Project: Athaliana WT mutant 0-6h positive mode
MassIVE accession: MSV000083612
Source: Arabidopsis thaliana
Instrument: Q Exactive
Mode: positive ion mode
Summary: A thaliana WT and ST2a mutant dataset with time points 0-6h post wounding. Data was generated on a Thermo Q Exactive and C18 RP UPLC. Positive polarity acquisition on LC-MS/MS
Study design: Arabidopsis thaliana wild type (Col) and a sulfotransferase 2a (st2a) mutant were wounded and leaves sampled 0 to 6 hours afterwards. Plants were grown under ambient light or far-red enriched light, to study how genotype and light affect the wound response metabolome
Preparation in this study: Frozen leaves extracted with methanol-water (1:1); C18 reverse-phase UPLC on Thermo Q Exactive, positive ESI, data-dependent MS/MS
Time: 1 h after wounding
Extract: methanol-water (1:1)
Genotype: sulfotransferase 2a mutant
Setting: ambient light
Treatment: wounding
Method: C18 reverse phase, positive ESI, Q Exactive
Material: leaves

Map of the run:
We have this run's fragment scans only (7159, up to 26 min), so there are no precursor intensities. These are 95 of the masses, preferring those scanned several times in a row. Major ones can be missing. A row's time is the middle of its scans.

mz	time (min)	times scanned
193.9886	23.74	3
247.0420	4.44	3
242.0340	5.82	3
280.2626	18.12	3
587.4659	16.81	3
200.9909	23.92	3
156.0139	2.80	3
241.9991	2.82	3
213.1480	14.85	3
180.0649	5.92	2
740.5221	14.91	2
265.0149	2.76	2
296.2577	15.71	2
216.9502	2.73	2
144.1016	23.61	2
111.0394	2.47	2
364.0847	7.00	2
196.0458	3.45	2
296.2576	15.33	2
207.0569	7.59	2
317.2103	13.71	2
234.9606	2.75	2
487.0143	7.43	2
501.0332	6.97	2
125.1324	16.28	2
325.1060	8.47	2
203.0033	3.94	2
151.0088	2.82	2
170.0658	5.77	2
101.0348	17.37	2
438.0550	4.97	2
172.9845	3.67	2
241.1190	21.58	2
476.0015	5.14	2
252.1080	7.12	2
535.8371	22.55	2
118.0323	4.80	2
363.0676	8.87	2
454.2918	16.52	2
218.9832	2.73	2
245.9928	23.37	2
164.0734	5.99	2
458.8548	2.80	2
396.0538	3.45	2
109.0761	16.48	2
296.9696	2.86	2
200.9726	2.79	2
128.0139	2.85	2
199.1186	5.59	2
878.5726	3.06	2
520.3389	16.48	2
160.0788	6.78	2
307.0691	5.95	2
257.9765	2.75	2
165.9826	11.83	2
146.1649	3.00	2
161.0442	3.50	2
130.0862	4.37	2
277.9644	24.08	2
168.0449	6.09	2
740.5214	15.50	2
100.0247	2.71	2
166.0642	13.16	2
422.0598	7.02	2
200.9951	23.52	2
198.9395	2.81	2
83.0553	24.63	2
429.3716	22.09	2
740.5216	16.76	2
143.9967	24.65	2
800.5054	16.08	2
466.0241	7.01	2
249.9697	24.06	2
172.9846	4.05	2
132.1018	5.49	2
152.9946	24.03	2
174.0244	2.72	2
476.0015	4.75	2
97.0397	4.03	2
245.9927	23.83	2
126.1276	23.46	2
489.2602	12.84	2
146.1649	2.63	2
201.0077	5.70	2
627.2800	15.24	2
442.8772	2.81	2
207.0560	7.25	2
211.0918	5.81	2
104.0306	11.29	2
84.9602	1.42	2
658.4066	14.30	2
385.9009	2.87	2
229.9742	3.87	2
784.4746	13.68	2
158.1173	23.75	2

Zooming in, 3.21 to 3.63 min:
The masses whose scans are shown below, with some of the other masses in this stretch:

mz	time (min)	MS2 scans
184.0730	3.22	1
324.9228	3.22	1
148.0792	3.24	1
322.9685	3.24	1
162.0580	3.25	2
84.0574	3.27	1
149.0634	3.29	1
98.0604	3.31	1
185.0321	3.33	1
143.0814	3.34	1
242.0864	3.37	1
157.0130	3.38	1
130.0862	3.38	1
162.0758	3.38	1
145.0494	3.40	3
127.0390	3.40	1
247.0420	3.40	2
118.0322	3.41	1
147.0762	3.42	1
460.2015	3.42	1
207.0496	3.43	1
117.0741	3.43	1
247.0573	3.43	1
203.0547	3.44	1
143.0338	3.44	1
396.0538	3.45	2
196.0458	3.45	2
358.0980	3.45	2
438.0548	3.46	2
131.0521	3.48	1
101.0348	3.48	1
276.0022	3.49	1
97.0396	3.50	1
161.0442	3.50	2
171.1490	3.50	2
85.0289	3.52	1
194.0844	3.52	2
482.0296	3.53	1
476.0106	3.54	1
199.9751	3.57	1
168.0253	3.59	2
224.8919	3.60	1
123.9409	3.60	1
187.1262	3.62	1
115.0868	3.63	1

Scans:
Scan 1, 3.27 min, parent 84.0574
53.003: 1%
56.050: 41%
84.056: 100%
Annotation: Likely formula C3H5N3 ([M+H]+, ion C3H6N3+).

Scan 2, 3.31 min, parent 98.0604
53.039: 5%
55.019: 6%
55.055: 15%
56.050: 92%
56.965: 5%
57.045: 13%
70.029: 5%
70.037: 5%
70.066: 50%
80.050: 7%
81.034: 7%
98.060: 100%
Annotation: Ion formula probably C5H8NO+. Possibly formed in the source. (p = 0.90).
Assigned peaks: m/z 98.060 precursor; m/z 81.034 C5H5O+ (loss of NH3); m/z 80.050 C5H6N+ (loss of H2O); m/z 70.066 C4H8N+ (loss of CO); m/z 70.029 C3H4NO+ (loss of C2H4); m/z 56.050 C3H6N+ (loss of C2H2O); m/z 55.055 C4H7+ (loss of HNCO); m/z 55.019 C3H3O+ (loss of C2H5N); m/z 53.039 C4H5+ (loss of CH3NO)

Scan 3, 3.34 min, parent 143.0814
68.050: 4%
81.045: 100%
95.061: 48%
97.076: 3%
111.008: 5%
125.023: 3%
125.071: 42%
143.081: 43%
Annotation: Level 3: related to the [M+H]+ ion of Histidinol, NC(CO)Cc1cnc[nH]1, with +O -HN (+0.9840 Da). Likely C6H10N2O2, observed as [M+H]+. Suggests NH replaced by O (such as amide to acid). The scaffold is a hypothesis.
Assigned peaks: m/z 143.081 precursor; m/z 125.071 C6H9N2O+ (loss of H2O); m/z 97.076 C5H9N2+ (loss of CH2O2); m/z 95.061 C5H7N2+ (loss of CH4O2); m/z 81.045 C4H5N2+ (loss of C2H6O2); m/z 68.050 C4H6N+ (loss of C2H5NO2)

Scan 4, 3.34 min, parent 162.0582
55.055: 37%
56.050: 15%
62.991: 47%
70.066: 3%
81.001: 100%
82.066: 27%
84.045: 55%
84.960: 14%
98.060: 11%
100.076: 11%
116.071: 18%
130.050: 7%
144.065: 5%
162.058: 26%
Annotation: Composition C6H12NO2S+; not identified further. (p = 1.00). Class: Sulfonyls.
Assigned peaks: m/z 162.058 precursor; m/z 116.071 C5H10NO2+ (loss of CH2S); m/z 100.076 C5H10NO+ (loss of CH2OS); m/z 98.060 C5H8NO+ (loss of CH4OS); m/z 84.045 C4H6NO+ (loss of C2H6OS); m/z 82.066 C5H8N+ (loss of CH4O2S); m/z 81.001 CH5O2S+ (loss of C5H7N); m/z 62.991 CH3OS+ (loss of C5H9NO); m/z 56.050 C3H6N+; m/z 55.055 C4H7+

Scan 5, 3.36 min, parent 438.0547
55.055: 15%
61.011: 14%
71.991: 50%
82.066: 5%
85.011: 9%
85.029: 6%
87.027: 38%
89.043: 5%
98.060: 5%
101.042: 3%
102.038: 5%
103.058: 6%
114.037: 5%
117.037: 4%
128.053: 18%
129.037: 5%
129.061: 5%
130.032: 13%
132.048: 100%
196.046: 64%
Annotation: Level 2: Glucoraphanin | C12H23NO10S3 | [M+H]+ | CS(=O)CCCCC(=NOS(=O)(=O)O)SC1OC(CO)C(O)C(O)C1O.
Assigned peaks: m/z 132.048 C5H10NOS+; m/z 130.032 C5H8NOS+; m/z 129.037 C6H9OS+; m/z 128.053 C6H10NS+; m/z 117.037 C5H9OS+; m/z 114.037 C5H8NS+; m/z 103.058 C5H11S+; m/z 102.038 C4H8NS+; m/z 101.042 C5H9S+; m/z 98.060 C5H8NO+; m/z 89.043 C4H9S+; m/z 87.027 C4H7S+; m/z 85.029 C4H5O2+; m/z 85.011 C4H5S+; m/z 82.066 C5H8N+; m/z 71.991 C2H2NS+; m/z 61.011 C2H5S+; m/z 55.055 C4H7+

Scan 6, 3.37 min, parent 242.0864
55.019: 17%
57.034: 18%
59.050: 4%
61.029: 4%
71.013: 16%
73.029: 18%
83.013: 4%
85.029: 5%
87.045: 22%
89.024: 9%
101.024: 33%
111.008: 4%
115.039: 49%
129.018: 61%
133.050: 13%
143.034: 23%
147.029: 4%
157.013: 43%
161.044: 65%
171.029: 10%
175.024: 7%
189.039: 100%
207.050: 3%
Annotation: Likely formula C7H12O8 ([M+NH4]+, ion C7H16NO8+). (p = 0.99).
Assigned peaks: m/z 189.039 C7H9O6+ (loss of 2 H2O + NH3); m/z 175.024 C6H7O6+; m/z 171.029 C7H7O5+; m/z 161.044 C6H9O5+; m/z 157.013 C6H5O5+; m/z 147.029 C5H7O5+; m/z 143.034 C6H7O4+; m/z 133.050 C5H9O4+; m/z 129.018 C5H5O4+; m/z 115.039 C5H7O3+; m/z 101.024 C4H5O3+; m/z 89.024 C3H5O3+; m/z 87.045 C4H7O2+; m/z 85.029 C4H5O2+; m/z 83.013 C4H3O2+; m/z 73.029 C3H5O2+; m/z 71.013 C3H3O2+; m/z 61.029 C2H5O2+; m/z 59.050 C3H7O+; m/z 57.034 C3H5O+; m/z 55.019 C3H3O+

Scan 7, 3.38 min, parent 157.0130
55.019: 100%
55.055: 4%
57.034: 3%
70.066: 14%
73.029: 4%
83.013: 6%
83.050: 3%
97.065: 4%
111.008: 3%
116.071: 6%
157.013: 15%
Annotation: Fragments with one fitting formula: 83.013 C4H3O2+, 55.019 C3H3O+.

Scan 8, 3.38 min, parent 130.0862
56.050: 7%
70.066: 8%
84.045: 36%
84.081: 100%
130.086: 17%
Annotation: Likely formula C6H11NO2 ([M+H]+, ion C6H12NO2+). (p = 0.99). Class: Carboxylic acids and derivatives.
Candidates for C6H11NO2 [M+H]+, with the chance of each: Pipecolic acid, O=C(O)C1CCCCN1, p=0.35; not listed, p=0.65
Assigned peaks: m/z 130.086 precursor; m/z 84.081 C5H10N+ (loss of CH2O2); m/z 84.045 C4H6NO+ (loss of C2H6O); m/z 70.066 C4H8N+ (loss of C2H4O2); m/z 56.050 C3H6N+ (loss of C3H6O2)

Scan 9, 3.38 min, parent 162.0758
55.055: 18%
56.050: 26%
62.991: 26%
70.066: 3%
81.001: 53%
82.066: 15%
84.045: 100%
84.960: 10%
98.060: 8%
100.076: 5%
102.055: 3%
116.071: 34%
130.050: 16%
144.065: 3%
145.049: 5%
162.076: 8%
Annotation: Likely formula C6H11NO4 ([M+H]+, ion C6H12NO4+). (p = 0.99). Class: Carboxylic acids and derivatives.
Candidates for C6H11NO4 [M+H]+, with the chance of each: Glutamic acid gamma methyl ester, COC(=O)CCC(N)C(=O)O, p=0.28; Aminoadipate, NC(CCCC(=O)O)C(=O)O, p=0.11; not listed, p=0.61
Assigned peaks: m/z 162.076 precursor; m/z 145.049 C6H9O4+ (loss of NH3); m/z 130.050 C5H8NO3+ (loss of CH4O); m/z 116.071 C5H10NO2+ (loss of CH2O2); m/z 100.076 C5H10NO+ (loss of CH2O3); m/z 98.060 C5H8NO+ (loss of CH2O2 + H2O); m/z 84.045 C4H6NO+ (loss of C2H6O3); m/z 82.066 C5H8N+ (loss of CH4O4); m/z 56.050 C3H6N+; m/z 55.055 C4H7+

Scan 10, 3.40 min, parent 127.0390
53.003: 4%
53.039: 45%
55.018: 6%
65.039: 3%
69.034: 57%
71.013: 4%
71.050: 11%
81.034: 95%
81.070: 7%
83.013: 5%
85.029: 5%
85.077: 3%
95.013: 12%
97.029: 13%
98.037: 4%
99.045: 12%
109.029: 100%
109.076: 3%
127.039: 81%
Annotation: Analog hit: Monomethyl glutaric acid | COC(=O)CCCC(=O)O | [M+H-H2O]+ | delta -2.0157 | -H2. Ion formula C6H7O3+. The link is tentative.
Assigned peaks: m/z 127.039 precursor; m/z 109.029 C6H5O2+ (loss of H2O); m/z 99.045 C5H7O2+ (loss of CO); m/z 97.029 C5H5O2+ (loss of CH2O); m/z 85.029 C4H5O2+ (loss of C2H2O); m/z 83.013 C4H3O2+ (loss of C2H4O); m/z 81.034 C5H5O+ (loss of CH2O2); m/z 71.050 C4H7O+ (loss of C2O2); m/z 71.013 C3H3O2+ (loss of C3H4O); m/z 69.034 C4H5O+ (loss of C2H2O2); m/z 65.039 C5H5+ (loss of CH2O3); m/z 55.018 C3H3O+ (loss of C3H4O2); m/z 53.039 C4H5+ (loss of C2H2O3); m/z 53.003 C3HO+ (loss of C3H6O2)

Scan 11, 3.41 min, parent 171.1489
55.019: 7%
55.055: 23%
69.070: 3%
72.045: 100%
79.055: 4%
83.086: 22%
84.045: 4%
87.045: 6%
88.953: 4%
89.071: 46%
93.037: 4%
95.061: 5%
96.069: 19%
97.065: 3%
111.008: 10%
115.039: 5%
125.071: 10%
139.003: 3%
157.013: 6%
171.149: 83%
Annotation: Likely formula C9H18N2O ([M+H]+, ion C9H19N2O+). (p = 0.93).
Candidates for C9H18N2O [M+H]+, with the chance of each: 3-Cyclohexyl-1,1-dimethylurea, CN(C)C(=O)NC1CCCCC1, p=0.29; not listed, p=0.71
Assigned peaks: m/z 171.149 precursor; m/z 89.071 C3H9N2O+ (loss of C6H10); m/z 83.086 C6H11+ (loss of C3H8N2O); m/z 79.055 C6H7+; m/z 72.045 C3H6NO+ (loss of C6H13N); m/z 55.055 C4H7+; m/z 55.019 C3H3O+

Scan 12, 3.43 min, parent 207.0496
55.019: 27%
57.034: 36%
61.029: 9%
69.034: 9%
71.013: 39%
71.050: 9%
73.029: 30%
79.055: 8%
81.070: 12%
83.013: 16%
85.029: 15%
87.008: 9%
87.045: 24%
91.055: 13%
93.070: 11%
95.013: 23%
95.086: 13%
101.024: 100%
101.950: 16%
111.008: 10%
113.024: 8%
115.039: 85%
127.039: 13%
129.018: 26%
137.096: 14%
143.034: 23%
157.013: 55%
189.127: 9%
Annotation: Comes out with scan 6, and the two masses fit one molecule, C7H12O8, as [M+NH4]+ there and [M+H-H2O]+ here. That would make the ion C7H11O7+.
Assigned peaks: m/z 157.013 C6H5O5+; m/z 143.034 C6H7O4+ (loss of CH2O2 + H2O); m/z 129.018 C5H5O4+ (loss of C2H6O3); m/z 127.039 C6H7O3+ (loss of CH4O4); m/z 115.039 C5H7O3+ (loss of C2H4O4); m/z 113.024 C5H5O3+ (loss of C2H6O4); m/z 111.008 C5H3O3+; m/z 101.024 C4H5O3+; m/z 95.013 C5H3O2+; m/z 87.045 C4H7O2+; m/z 87.008 C3H3O3+; m/z 85.029 C4H5O2+; m/z 83.013 C4H3O2+; m/z 73.029 C3H5O2+; m/z 71.050 C4H7O+; m/z 71.013 C3H3O2+; m/z 69.034 C4H5O+; m/z 61.029 C2H5O2+; m/z 57.034 C3H5O+; m/z 55.019 C3H3O+

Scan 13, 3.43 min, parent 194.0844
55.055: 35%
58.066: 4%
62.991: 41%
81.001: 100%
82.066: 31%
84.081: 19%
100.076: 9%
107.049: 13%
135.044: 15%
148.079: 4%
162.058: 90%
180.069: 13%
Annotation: Likely formula C7H15NO3S ([M+H]+, ion C7H16NO3S+). (p = 0.84).
Assigned peaks: m/z 180.069 C6H14NO3S+ (loss of CH2); m/z 162.058 C6H12NO2S+ (loss of CH4O); m/z 148.079 C6H14NOS+ (loss of CH2O2); m/z 107.049 C7H7O+; m/z 100.076 C5H10NO+ (loss of C2H6O2S); m/z 84.081 C5H10N+; m/z 82.066 C5H8N+; m/z 81.001 CH5O2S+; m/z 62.991 CH3OS+; m/z 58.066 C3H8N+; m/z 55.055 C4H7+

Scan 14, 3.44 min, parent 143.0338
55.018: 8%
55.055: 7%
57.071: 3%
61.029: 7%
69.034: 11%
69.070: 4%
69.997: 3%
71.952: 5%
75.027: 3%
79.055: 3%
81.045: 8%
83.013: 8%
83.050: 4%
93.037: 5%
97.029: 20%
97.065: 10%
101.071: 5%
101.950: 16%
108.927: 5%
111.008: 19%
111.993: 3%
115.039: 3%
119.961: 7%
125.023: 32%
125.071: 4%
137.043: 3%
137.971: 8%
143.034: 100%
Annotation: Composition C6H7O4+; not identified further. This ion alone may not settle the call. (p = 0.91).
Assigned peaks: m/z 143.034 precursor; m/z 125.023 C6H5O3+ (loss of H2O); m/z 115.039 C5H7O3+ (loss of CO); m/z 111.008 C5H3O3+ (loss of CH4O); m/z 97.029 C5H5O2+ (loss of CH2O2); m/z 83.013 C4H3O2+ (loss of C2H4O2); m/z 69.034 C4H5O+ (loss of C2H2O3); m/z 61.029 C2H5O2+ (loss of C4H2O2); m/z 55.055 C4H7+ (loss of C2O4); m/z 55.018 C3H3O+ (loss of C3H4O3)

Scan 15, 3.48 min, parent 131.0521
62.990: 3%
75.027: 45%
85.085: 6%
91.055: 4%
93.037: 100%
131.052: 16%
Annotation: Composition C6H11OS+; not identified further. (p = 0.93).
Assigned peaks: m/z 131.052 precursor; m/z 93.037 C3H9OS+ (loss of C3H2); m/z 75.027 C3H7S+ (loss of C3H4O)

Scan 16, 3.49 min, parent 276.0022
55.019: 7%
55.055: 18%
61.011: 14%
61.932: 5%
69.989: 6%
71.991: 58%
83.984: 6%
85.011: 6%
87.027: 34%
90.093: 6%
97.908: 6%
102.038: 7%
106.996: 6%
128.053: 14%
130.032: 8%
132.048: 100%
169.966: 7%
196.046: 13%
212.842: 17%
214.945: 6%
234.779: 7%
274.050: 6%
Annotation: Likely formula C6H13NO5S3 ([M+H]+, ion C6H14NO5S3+). (p = 0.94).
Candidates for C6H13NO5S3 [M+H]+, with the chance of each: (5-methylsulfinylpentanethioylamino) hydrogen sulfate, CS(=O)CCCCC(S)=NOS(=O)(=O)O, p=0.25; not listed, p=0.75
Assigned peaks: m/z 196.046 C6H14NO2S2+ (loss of SO3); m/z 132.048 C5H10NOS+; m/z 130.032 C5H8NOS+; m/z 128.053 C6H10NS+; m/z 102.038 C4H8NS+; m/z 87.027 C4H7S+; m/z 85.011 C4H5S+; m/z 71.991 C2H2NS+; m/z 61.011 C2H5S+; m/z 55.055 C4H7+; m/z 55.019 C3H3O+

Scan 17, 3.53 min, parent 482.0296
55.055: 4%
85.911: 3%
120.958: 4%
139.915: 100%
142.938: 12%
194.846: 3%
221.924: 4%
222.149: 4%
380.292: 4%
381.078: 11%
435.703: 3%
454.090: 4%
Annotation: Likely inorganic or metal-containing ion. (p = 0.80)

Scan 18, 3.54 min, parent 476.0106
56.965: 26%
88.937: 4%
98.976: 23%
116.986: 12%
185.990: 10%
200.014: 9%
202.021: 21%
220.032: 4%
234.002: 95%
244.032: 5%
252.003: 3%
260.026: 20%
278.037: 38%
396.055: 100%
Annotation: Appears at about the same time as scan 5, and the two masses fit one molecule, C12H23NO10S3, as [M+H]+ there and [M+K]+ here. Formula C12H23NO10S3, ion [M+K]+. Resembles Glucoraphanin (CS(=O)CCCCC(=NOS(=O)(=O)O)SC1OC(CO)C(O)C(O)C1O) but not peak for peak; possibly an isomer.
Assigned peaks: m/z 396.055 C12H23KNO7S2+ (loss of SO3); m/z 278.037 C6H16NO7S2+; m/z 260.026 C6H14NO6S2+; m/z 200.014 C6H11KNO2S+

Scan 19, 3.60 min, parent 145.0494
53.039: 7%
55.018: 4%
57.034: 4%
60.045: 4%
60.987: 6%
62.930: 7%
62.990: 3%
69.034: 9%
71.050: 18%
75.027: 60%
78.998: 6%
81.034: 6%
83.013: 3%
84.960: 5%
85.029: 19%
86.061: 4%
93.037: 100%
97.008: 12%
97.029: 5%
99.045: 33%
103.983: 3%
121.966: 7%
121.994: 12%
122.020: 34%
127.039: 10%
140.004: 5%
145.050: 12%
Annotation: Composition C6H9O4+; not identified further. Some main peaks are unassigned, so the spectrum may be mixed.

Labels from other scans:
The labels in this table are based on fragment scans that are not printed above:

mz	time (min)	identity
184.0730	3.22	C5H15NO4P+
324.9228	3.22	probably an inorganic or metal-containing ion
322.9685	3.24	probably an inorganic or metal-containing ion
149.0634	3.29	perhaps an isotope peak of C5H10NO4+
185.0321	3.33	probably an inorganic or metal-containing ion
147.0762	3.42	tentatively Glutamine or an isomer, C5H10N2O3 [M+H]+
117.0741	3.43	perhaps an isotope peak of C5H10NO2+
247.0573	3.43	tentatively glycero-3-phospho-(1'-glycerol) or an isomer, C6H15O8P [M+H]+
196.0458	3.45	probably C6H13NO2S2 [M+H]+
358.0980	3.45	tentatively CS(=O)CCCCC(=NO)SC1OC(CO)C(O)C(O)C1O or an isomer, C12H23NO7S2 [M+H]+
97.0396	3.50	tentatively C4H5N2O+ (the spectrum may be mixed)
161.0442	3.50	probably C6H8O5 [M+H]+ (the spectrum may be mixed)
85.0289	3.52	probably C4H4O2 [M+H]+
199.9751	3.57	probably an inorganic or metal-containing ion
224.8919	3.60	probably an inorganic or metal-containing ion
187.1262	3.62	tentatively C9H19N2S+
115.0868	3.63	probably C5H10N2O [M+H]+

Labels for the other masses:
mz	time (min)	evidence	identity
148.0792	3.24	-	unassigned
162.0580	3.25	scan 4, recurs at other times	C6H12NO2S+ (perhaps background, or a peak's tail)
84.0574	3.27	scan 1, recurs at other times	probably C3H5N3 [M+H]+ (perhaps background, or a peak's tail)
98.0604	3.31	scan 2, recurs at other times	tentatively C5H8NO+ (perhaps background, or a peak's tail)
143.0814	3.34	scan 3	probably C6H10N2O2 [M+H]+
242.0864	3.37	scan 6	probably C7H12O8 [M+NH4]+
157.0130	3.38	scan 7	unassigned
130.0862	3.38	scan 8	probably C6H11NO2 [M+H]+
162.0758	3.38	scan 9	probably C6H11NO4 [M+H]+
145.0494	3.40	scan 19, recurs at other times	probably C6H9O4+ (the spectrum may be mixed) (perhaps background, or a peak's tail)
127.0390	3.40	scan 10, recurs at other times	C6H7O3+ (perhaps background, or a peak's tail)
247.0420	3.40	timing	probably [M+Na]+ of the molecule that gives 242.0864 (C7H12O8)
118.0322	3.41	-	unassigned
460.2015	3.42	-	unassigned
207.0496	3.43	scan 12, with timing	probably [M+H-H2O]+ of the molecule that gives 242.0864 (C7H12O8)
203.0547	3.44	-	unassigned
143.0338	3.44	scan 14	probably C6H7O4+
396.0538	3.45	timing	probably [M+K]+ of the molecule that gives 358.0980 (tentatively CS(=O)CCCCC(=NO)SC1OC(CO)C(O)C(O)C1O or an isomer)
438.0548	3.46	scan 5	putatively Glucoraphanin, C12H23NO10S3 [M+H]+
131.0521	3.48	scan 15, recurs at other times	C6H11OS+ (perhaps background, or a peak's tail)
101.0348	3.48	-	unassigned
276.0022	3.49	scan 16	probably C6H13NO5S3 [M+H]+
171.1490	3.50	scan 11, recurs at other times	probably C9H18N2O [M+H]+ (perhaps background, or a peak's tail)
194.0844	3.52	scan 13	probably C7H15NO3S [M+H]+
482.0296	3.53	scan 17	probably an inorganic or metal-containing ion
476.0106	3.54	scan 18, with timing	probably [M+K]+ of the molecule that gives 438.0548 (putatively Glucoraphanin)
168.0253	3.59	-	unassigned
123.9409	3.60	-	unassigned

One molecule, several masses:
- At 3.37 min, 3 masses probably come from one molecule, C7H12O8: 242.0864 [M+NH4]+, 247.0420 [M+Na]+ and 207.0496 [M+H-H2O]+.
- At 3.45 min, 2 masses probably come from one molecule, tentatively CS(=O)CCCCC(=NO)SC1OC(CO)C(O)C(O)C1O or an isomer (C12H23NO7S2): 358.0980 [M+H]+ and 396.0538 [M+K]+.
- At 3.46 min, 2 masses probably come from one molecule, putatively Glucoraphanin (C12H23NO10S3): 438.0548 [M+H]+ and 476.0106 [M+K]+.